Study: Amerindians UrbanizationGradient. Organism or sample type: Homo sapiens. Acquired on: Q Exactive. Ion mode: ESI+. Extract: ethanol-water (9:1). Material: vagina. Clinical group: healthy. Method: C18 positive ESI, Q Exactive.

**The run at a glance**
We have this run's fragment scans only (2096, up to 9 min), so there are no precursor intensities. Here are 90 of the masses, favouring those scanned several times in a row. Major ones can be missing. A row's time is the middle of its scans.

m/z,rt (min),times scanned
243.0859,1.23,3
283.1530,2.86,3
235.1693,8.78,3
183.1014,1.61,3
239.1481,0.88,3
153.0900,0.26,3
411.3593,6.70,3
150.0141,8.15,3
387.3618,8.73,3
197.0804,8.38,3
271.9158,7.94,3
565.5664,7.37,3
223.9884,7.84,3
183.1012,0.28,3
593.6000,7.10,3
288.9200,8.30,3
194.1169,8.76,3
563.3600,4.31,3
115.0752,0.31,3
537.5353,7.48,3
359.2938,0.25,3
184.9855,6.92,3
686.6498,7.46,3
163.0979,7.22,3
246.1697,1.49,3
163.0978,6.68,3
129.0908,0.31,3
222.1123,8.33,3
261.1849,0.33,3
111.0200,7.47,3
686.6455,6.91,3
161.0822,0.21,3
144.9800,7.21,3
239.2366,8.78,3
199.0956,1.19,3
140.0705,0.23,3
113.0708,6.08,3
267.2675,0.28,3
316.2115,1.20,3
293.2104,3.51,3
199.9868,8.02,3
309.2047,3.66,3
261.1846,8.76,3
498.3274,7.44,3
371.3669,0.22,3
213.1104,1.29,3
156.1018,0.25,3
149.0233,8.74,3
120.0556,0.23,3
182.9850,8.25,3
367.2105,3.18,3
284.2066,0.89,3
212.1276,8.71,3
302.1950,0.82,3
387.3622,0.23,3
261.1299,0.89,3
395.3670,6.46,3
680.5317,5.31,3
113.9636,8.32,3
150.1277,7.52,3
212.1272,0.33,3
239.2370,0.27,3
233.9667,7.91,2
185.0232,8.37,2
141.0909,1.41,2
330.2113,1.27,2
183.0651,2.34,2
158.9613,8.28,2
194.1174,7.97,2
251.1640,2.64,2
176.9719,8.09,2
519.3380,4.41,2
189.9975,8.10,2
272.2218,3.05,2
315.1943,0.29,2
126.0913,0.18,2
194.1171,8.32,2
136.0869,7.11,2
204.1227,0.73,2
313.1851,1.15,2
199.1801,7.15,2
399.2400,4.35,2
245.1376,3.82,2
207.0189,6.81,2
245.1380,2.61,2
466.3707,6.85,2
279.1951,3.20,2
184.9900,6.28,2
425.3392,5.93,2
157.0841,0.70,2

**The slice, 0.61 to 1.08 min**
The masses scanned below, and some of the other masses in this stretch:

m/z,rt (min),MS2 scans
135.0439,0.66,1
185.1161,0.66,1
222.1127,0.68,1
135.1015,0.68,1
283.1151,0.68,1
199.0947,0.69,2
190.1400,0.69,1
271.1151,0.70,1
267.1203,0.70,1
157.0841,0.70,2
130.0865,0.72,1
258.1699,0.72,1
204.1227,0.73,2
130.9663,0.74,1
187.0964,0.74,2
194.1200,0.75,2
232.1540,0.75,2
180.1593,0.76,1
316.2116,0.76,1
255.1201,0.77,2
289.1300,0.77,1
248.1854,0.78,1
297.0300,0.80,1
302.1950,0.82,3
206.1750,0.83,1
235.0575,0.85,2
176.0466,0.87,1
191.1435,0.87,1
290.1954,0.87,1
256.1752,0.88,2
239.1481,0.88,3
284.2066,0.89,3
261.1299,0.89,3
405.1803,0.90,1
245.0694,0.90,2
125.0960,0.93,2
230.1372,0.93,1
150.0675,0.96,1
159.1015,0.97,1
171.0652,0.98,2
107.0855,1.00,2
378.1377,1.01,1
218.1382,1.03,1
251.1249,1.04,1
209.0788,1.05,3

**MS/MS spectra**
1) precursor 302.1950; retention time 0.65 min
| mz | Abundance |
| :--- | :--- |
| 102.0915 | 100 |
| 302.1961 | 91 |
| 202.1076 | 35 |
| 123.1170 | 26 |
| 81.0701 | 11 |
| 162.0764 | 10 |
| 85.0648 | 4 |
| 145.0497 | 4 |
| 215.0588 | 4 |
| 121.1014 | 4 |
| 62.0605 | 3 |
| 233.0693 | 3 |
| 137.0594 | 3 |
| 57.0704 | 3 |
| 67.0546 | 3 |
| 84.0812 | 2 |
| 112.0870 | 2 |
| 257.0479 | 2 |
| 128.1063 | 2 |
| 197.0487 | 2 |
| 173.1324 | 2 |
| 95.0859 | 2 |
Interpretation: Tentatively CC1(C)CC(OC(=O)CCC(=O)O)CC(C)(C)N1CCO or a related isomer (C15H27NO5, [M+H]+). Confidence 0.50.

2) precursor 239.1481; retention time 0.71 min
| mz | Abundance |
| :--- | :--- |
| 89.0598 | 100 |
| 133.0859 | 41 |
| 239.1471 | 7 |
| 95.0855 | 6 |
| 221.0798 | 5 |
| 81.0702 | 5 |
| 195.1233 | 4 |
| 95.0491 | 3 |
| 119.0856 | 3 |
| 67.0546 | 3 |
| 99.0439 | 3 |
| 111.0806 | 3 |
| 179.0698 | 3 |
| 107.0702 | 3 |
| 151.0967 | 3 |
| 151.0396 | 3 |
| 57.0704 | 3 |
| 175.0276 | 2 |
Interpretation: Assigned product ions: 95.0855 C7H11+, 89.0598 C4H9O2+. Likely pentaethylene glycol, OCCOCCOCCOCCOCCO (C10H22O6, [M+H]+). Confidence 0.87.
Ranked candidates for C10H22O6 [M+H]+: pentaethylene glycol, OCCOCCOCCOCCOCCO (0.87); none of these (0.13)

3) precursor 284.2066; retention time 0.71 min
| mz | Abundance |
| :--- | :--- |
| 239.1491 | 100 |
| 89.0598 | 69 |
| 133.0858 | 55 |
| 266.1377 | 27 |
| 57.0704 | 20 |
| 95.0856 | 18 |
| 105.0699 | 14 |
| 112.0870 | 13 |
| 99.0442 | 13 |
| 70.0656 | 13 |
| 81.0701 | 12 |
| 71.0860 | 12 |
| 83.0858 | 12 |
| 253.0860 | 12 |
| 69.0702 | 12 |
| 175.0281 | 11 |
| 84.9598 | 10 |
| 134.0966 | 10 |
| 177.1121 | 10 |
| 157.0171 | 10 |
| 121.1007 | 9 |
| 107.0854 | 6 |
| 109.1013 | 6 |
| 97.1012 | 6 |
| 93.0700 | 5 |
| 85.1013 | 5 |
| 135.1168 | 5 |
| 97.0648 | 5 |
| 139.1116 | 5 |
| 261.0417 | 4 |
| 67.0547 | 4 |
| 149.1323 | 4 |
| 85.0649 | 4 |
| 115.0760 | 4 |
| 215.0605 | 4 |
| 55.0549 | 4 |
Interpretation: Neutral losses: C2H7N to 239.1491. Likely formula C12H26O6 ([M+NH4]+, ion C12H30NO6+). Confidence 0.86. Likely class: Organooxygen compounds. A better scan would help confirm this.
Ranked candidates for C12H26O6 [M+NH4]+: 3,6,9,12,15-Pentaoxaheptadecan-1-ol, CCOCCOCCOCCOCCOCCO (0.49); none of these (0.51)

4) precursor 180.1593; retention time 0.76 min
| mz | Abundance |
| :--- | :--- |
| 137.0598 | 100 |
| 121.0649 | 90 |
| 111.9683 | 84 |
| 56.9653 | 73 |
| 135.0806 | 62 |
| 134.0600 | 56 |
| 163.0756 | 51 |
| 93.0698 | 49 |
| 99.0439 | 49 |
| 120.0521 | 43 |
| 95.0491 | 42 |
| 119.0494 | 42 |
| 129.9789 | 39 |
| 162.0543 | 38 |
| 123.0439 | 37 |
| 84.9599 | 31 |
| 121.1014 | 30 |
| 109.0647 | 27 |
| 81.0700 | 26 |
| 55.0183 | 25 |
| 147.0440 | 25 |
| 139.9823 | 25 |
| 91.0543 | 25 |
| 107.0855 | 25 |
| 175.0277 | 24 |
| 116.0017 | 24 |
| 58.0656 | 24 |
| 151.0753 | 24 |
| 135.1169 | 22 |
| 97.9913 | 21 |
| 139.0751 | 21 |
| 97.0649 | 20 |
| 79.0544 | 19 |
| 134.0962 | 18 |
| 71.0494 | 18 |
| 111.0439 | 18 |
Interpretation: Best ion formula, uncertain: C8H22NO3+. This ion alone may not settle the call. Some main peaks are unassigned, so the spectrum may be mixed.

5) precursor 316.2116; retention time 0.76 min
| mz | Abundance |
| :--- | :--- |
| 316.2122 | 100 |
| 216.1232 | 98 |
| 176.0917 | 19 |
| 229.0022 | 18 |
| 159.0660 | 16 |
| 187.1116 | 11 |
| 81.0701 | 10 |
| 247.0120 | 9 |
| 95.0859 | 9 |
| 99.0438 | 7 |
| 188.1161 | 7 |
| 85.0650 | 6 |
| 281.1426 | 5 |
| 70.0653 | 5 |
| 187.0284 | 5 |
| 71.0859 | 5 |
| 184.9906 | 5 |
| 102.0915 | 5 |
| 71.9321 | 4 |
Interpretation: Tentatively COC(=O)CCC(=O)OCCN1C(C)(C)CC(O)CC1(C)C (C16H29NO5, [M+H]+). Confidence 0.61.
Ranked candidates for C16H29NO5 [M+H]+: COC(=O)CCC(=O)OCCN1C(C)(C)CC(O)CC1(C)C (0.61); C=C(CC(=O)OC)OOCCN1C(C)(C)CC(O)CC1(C)C (0.06); COC(=O)CCC(=O)OCCN1C(C)(C)CCC(O)C1(C)C (0.03); none of these (0.30)

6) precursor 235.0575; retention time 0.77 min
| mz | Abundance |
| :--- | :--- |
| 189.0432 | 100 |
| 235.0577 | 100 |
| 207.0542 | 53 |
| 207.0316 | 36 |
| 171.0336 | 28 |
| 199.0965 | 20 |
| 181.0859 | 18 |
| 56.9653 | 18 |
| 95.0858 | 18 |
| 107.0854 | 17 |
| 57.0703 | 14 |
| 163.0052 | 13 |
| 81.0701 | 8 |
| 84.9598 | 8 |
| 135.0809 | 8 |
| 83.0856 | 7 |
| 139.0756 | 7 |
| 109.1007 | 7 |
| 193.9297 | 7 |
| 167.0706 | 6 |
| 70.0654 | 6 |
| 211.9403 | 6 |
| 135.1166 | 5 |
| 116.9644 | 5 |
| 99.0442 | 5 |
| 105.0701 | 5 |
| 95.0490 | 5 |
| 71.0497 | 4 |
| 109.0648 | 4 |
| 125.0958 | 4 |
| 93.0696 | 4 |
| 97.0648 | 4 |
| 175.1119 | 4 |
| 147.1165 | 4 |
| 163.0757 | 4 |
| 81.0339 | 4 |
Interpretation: Best ion formula, uncertain: C10H12NaO5+. A better scan would help confirm this. Some main peaks are unassigned, so the spectrum may be mixed.

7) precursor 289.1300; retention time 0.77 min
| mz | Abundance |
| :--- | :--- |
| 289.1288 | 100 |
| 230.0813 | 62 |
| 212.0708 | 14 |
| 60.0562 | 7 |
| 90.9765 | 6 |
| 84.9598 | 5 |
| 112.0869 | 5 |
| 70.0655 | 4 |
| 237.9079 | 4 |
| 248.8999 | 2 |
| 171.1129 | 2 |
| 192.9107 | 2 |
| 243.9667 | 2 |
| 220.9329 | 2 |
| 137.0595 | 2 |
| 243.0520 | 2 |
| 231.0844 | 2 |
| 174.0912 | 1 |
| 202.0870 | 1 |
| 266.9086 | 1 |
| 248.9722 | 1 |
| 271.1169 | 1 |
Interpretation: Best ion formula, uncertain: C14H17N4O3+. Confidence 0.63.

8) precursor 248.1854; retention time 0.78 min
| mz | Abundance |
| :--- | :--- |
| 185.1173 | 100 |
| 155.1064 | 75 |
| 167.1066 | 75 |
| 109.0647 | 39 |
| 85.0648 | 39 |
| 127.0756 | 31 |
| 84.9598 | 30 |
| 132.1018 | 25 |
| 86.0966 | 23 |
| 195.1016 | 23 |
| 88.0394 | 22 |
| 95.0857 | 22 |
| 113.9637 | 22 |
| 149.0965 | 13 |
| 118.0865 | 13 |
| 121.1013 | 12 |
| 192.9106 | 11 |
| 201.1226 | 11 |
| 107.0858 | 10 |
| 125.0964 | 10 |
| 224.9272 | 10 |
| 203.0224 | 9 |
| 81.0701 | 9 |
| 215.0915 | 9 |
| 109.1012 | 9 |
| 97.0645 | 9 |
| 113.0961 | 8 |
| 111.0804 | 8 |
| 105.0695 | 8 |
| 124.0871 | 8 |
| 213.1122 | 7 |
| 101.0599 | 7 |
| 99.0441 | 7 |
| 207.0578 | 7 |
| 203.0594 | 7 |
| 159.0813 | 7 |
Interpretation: Best ion formula, uncertain: C12H26NO4+. Confidence 0.90.

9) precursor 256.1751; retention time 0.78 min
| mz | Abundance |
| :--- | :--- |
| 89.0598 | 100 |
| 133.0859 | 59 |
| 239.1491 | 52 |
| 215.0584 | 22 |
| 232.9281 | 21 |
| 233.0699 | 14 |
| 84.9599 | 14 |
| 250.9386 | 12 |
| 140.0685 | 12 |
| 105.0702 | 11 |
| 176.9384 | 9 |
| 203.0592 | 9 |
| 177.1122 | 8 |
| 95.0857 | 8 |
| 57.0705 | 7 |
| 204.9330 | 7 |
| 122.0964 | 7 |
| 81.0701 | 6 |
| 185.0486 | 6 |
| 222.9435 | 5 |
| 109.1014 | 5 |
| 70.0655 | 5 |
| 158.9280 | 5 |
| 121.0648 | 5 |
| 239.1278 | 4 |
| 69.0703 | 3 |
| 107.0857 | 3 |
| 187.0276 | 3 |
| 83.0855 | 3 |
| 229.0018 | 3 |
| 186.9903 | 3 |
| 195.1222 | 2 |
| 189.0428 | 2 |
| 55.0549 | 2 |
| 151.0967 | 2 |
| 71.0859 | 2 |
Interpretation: Appears at about the same time as scan 2, and together they fit one molecule, C10H22O6, as [M+H]+ there and [M+NH4]+ here. Neutral losses: NH3 to 239.1491. Assigned product ions: 239.1491 C10H23O6+, 177.1122 C8H17O4+, 105.0702 C8H9+, 89.0598 C4H9O2+. Tentatively pentaethylene glycol, OCCOCCOCCOCCOCCO (C10H22O6, [M+NH4]+). Confidence 0.52. Likely class: Organooxygen compounds.
Ranked candidates for C10H22O6 [M+NH4]+: pentaethylene glycol, OCCOCCOCCOCCOCCO (0.52); none of these (0.48)

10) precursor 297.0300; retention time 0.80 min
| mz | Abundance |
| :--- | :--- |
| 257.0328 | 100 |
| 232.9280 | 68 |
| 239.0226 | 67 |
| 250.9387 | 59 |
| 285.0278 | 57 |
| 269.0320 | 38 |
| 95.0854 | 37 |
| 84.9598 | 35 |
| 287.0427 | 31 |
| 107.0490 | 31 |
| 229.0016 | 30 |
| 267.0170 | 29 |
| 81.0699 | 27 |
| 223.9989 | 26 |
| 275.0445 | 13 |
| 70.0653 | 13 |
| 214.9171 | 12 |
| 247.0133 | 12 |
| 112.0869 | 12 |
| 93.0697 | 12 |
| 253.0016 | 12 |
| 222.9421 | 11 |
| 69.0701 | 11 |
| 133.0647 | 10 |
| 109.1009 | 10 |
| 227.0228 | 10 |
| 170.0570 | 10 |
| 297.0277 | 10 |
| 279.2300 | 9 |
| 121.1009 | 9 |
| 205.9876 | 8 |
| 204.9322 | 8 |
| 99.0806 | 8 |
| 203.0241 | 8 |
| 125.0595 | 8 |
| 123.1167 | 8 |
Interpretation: Low-mass fragments fit 95.0854 C7H11+, 93.0697 C7H9+, 81.0699 C6H9+, 70.0653 C4H8N+, 69.0701 C5H9+.

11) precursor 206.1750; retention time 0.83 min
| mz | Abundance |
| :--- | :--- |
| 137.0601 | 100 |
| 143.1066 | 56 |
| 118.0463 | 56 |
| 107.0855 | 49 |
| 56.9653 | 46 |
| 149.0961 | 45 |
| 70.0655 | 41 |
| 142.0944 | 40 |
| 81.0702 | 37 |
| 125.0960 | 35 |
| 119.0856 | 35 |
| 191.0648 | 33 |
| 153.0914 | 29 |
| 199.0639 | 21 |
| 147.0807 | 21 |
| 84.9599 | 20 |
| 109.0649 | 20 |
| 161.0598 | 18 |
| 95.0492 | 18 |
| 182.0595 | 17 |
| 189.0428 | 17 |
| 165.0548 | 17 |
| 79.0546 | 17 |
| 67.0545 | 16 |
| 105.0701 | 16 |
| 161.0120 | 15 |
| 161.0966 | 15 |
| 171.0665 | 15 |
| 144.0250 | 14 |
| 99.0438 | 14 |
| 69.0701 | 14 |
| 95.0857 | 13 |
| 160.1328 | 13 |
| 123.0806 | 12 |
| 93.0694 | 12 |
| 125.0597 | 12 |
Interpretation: Neutral losses: C2H6O to 160.1328. Fragment formulas: 143.1066 C8H15O2+, 107.0855 C8H11+, 81.0702 C6H9+. Composition C10H24NO3+; not identified further.

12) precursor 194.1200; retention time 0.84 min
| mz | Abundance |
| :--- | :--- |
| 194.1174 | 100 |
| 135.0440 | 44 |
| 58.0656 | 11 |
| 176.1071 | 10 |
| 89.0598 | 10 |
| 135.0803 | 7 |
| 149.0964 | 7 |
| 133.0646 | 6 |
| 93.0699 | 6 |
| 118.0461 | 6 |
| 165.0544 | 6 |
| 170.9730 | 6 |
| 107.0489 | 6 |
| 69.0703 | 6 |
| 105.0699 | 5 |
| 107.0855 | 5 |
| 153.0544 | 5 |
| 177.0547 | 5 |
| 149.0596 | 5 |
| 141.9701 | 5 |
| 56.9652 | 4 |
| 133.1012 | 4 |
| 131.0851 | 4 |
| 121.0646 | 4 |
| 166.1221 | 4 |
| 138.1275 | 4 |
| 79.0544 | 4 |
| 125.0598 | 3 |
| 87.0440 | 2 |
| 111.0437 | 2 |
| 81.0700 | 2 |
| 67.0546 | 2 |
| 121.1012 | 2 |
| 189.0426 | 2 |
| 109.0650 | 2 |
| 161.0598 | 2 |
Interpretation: Low-mass fragments fit 89.0598 C4H9O2+, 58.0656 C3H8N+. Commonly read as 89.0598 (polyethylene glycol unit), though other structures fit.

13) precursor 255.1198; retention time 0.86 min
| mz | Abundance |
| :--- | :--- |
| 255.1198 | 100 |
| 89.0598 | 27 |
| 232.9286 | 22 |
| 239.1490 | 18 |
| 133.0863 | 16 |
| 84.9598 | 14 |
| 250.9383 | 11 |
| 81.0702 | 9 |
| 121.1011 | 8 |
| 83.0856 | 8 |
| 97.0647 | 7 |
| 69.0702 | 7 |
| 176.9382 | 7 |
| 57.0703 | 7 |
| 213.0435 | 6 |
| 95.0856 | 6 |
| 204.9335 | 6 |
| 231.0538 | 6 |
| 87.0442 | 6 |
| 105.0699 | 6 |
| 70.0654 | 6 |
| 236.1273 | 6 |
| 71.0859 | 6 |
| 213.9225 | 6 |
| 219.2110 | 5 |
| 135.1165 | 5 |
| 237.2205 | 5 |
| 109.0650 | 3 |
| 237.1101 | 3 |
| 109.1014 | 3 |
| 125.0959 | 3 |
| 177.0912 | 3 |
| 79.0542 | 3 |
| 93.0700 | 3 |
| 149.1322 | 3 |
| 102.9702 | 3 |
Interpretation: Neutral losses: H2O to 237.1101. Low-mass fragments fit 89.0598 C4H9O2+, 83.0856 C6H11+, 81.0702 C6H9+, 69.0702 C5H9+, 57.0703 C4H9+. Commonly read as 89.0598 (polyethylene glycol unit), though other structures fit.

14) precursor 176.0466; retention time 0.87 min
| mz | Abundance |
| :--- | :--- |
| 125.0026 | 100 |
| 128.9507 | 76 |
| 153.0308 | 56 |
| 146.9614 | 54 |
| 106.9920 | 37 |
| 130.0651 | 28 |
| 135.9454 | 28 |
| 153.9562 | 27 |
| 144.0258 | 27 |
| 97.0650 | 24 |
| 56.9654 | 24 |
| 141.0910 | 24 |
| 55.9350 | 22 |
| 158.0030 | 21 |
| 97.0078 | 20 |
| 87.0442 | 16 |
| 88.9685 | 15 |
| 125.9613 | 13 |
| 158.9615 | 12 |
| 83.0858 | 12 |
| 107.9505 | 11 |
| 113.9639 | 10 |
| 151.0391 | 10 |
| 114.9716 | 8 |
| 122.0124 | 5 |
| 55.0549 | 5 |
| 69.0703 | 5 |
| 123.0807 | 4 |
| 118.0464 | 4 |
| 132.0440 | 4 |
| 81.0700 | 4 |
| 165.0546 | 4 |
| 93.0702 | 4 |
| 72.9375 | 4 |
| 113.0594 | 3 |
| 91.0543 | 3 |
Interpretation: Low-mass fragments fit 97.0650 C6H9O+, 87.0442 C4H7O2+, 83.0858 C6H11+.

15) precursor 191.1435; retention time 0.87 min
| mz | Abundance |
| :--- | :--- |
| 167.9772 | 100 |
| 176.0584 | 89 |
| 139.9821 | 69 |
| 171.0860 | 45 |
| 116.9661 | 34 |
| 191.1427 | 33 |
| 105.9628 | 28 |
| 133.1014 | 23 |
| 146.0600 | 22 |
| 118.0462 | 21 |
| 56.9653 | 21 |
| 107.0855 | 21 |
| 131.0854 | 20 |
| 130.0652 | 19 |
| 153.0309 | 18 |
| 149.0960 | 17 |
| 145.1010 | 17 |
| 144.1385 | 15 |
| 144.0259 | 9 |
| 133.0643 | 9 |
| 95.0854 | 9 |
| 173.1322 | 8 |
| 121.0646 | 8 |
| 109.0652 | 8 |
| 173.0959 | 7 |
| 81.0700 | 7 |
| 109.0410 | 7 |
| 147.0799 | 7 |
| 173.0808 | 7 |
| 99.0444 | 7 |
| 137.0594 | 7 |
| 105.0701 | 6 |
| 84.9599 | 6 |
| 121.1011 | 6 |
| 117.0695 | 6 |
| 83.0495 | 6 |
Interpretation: Neutral losses: C3H6 to 149.0960, C2H6O to 145.1010. Assigned product ions: 131.0854 C10H11+, 107.0855 C8H11+. Best ion formula, uncertain: C13H19O+. Some main peaks are unassigned, so the spectrum may be mixed.

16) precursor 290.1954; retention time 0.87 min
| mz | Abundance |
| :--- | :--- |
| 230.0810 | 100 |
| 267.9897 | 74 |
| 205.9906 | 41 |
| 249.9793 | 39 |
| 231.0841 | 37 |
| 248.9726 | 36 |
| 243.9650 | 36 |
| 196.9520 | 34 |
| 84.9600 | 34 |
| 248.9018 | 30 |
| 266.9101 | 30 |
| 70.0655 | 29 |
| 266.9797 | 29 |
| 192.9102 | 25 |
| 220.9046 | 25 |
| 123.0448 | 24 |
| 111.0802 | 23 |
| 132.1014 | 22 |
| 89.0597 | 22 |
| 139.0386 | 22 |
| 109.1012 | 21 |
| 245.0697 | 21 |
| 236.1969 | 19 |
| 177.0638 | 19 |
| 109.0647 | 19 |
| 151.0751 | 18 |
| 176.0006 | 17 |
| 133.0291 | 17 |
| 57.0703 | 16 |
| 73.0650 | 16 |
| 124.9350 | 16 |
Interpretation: Best ion formula, uncertain: C14H28NO5+. A better scan would help confirm this. Some main peaks are unassigned, so the spectrum may be mixed.

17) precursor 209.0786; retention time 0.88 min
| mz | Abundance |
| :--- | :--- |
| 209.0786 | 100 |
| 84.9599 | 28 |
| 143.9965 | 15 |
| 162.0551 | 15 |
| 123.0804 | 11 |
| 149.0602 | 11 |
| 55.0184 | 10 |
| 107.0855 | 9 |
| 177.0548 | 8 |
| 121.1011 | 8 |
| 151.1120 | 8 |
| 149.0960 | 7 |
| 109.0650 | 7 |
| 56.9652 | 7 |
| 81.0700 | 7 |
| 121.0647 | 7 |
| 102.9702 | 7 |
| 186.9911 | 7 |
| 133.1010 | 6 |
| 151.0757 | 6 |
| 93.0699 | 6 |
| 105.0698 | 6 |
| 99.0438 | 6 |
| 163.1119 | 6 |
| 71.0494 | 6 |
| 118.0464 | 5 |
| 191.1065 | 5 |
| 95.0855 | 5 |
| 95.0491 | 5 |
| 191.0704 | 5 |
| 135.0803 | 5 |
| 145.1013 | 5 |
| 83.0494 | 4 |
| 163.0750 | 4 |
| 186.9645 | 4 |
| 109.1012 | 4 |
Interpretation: Composition C9H14NaO4+; not identified further. This ion alone may not settle the call.

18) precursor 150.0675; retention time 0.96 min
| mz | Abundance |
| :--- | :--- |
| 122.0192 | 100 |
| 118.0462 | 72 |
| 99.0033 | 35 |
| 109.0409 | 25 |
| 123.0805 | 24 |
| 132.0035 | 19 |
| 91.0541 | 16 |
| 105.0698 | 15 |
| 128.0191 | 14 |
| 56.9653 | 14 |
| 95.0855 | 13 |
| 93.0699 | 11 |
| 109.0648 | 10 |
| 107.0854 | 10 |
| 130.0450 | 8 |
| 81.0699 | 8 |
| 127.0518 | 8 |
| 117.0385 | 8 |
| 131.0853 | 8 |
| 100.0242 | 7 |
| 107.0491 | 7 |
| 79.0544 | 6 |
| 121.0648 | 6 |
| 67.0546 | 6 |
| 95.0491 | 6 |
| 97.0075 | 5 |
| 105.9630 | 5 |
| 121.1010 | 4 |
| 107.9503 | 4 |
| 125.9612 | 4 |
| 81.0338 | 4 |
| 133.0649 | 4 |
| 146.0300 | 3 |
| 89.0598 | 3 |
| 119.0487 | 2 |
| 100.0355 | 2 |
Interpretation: Low-mass fragments fit 105.0698 C8H9+, 93.0699 C7H9+, 91.0541 C7H7+, 81.0699 C6H9+, 79.0544 C6H7+. Commonly read as 91.0541 (benzyl or tropylium), though other structures fit.

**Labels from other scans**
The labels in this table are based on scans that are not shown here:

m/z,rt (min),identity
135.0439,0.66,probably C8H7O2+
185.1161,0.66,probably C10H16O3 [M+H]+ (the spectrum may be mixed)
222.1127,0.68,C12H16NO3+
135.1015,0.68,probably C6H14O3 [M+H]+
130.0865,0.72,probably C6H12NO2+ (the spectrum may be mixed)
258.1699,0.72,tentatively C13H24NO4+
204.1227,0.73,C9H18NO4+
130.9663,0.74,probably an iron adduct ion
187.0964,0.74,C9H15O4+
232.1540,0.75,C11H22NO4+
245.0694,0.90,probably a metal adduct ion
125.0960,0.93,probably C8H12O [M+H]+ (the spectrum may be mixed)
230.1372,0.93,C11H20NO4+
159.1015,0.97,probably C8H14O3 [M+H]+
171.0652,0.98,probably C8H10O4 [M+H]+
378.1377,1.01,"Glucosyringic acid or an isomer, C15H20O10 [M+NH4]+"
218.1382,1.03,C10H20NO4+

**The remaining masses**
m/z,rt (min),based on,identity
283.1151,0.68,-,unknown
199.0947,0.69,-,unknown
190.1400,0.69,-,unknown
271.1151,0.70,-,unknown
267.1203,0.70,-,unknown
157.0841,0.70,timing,probably [M+Na]+ of the molecule that gives 135.1015 (C6H14O3)
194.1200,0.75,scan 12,unknown
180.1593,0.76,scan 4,tentatively C8H22NO3+ (the spectrum may be mixed)
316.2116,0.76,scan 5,"tentatively COC(=O)CCC(=O)OCCN1C(C)(C)CC(O)CC1(C)C, C16H29NO5 [M+H]+, usually a lab contaminant"
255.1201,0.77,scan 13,unknown
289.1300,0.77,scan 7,tentatively C14H17N4O3+
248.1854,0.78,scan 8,tentatively C12H26NO4+
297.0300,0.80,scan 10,unknown
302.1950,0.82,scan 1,"tentatively CC1(C)CC(OC(=O)CCC(=O)O)CC(C)(C)N1CCO or an isomer, C15H27NO5 [M+H]+, usually a lab contaminant"
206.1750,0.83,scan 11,probably C10H24NO3+
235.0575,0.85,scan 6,tentatively C10H12NaO5+ (the spectrum may be mixed)
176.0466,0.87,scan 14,unknown
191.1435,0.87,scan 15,tentatively C13H19O+ (the spectrum may be mixed)
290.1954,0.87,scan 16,tentatively C14H28NO5+ (the spectrum may be mixed)
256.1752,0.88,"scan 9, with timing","probably [M+NH4]+ of the molecule that gives 239.1481 (likely pentaethylene glycol), usually a lab contaminant"
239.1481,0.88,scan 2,"likely pentaethylene glycol, C10H22O6 [M+H]+, usually a lab contaminant"
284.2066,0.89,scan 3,probably C12H26O6 [M+NH4]+
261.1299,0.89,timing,"probably [M+Na]+ of the molecule that gives 239.1481 (likely pentaethylene glycol), usually a lab contaminant"
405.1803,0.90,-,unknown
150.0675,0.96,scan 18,unknown
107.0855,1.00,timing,probably [M+H-H2O]+ of the molecule that gives 125.0960 (C8H12O)
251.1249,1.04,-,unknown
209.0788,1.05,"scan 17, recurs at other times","probably C9H14NaO4+ (perhaps background, or a peak's tail)"

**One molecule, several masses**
- At 0.68 min, 2 masses probably come from one molecule, C6H14O3: 135.1015 [M+H]+ and 157.0841 [M+Na]+.
- At 0.88 min, 3 masses probably come from one molecule, likely pentaethylene glycol (C10H22O6), usually a lab contaminant: 239.1481 [M+H]+, 261.1299 [M+Na]+ and 256.1752 [M+NH4]+.
- At 0.93 min, 2 masses probably come from one molecule, C8H12O: 125.0960 [M+H]+ and 107.0855 [M+H-H2O]+.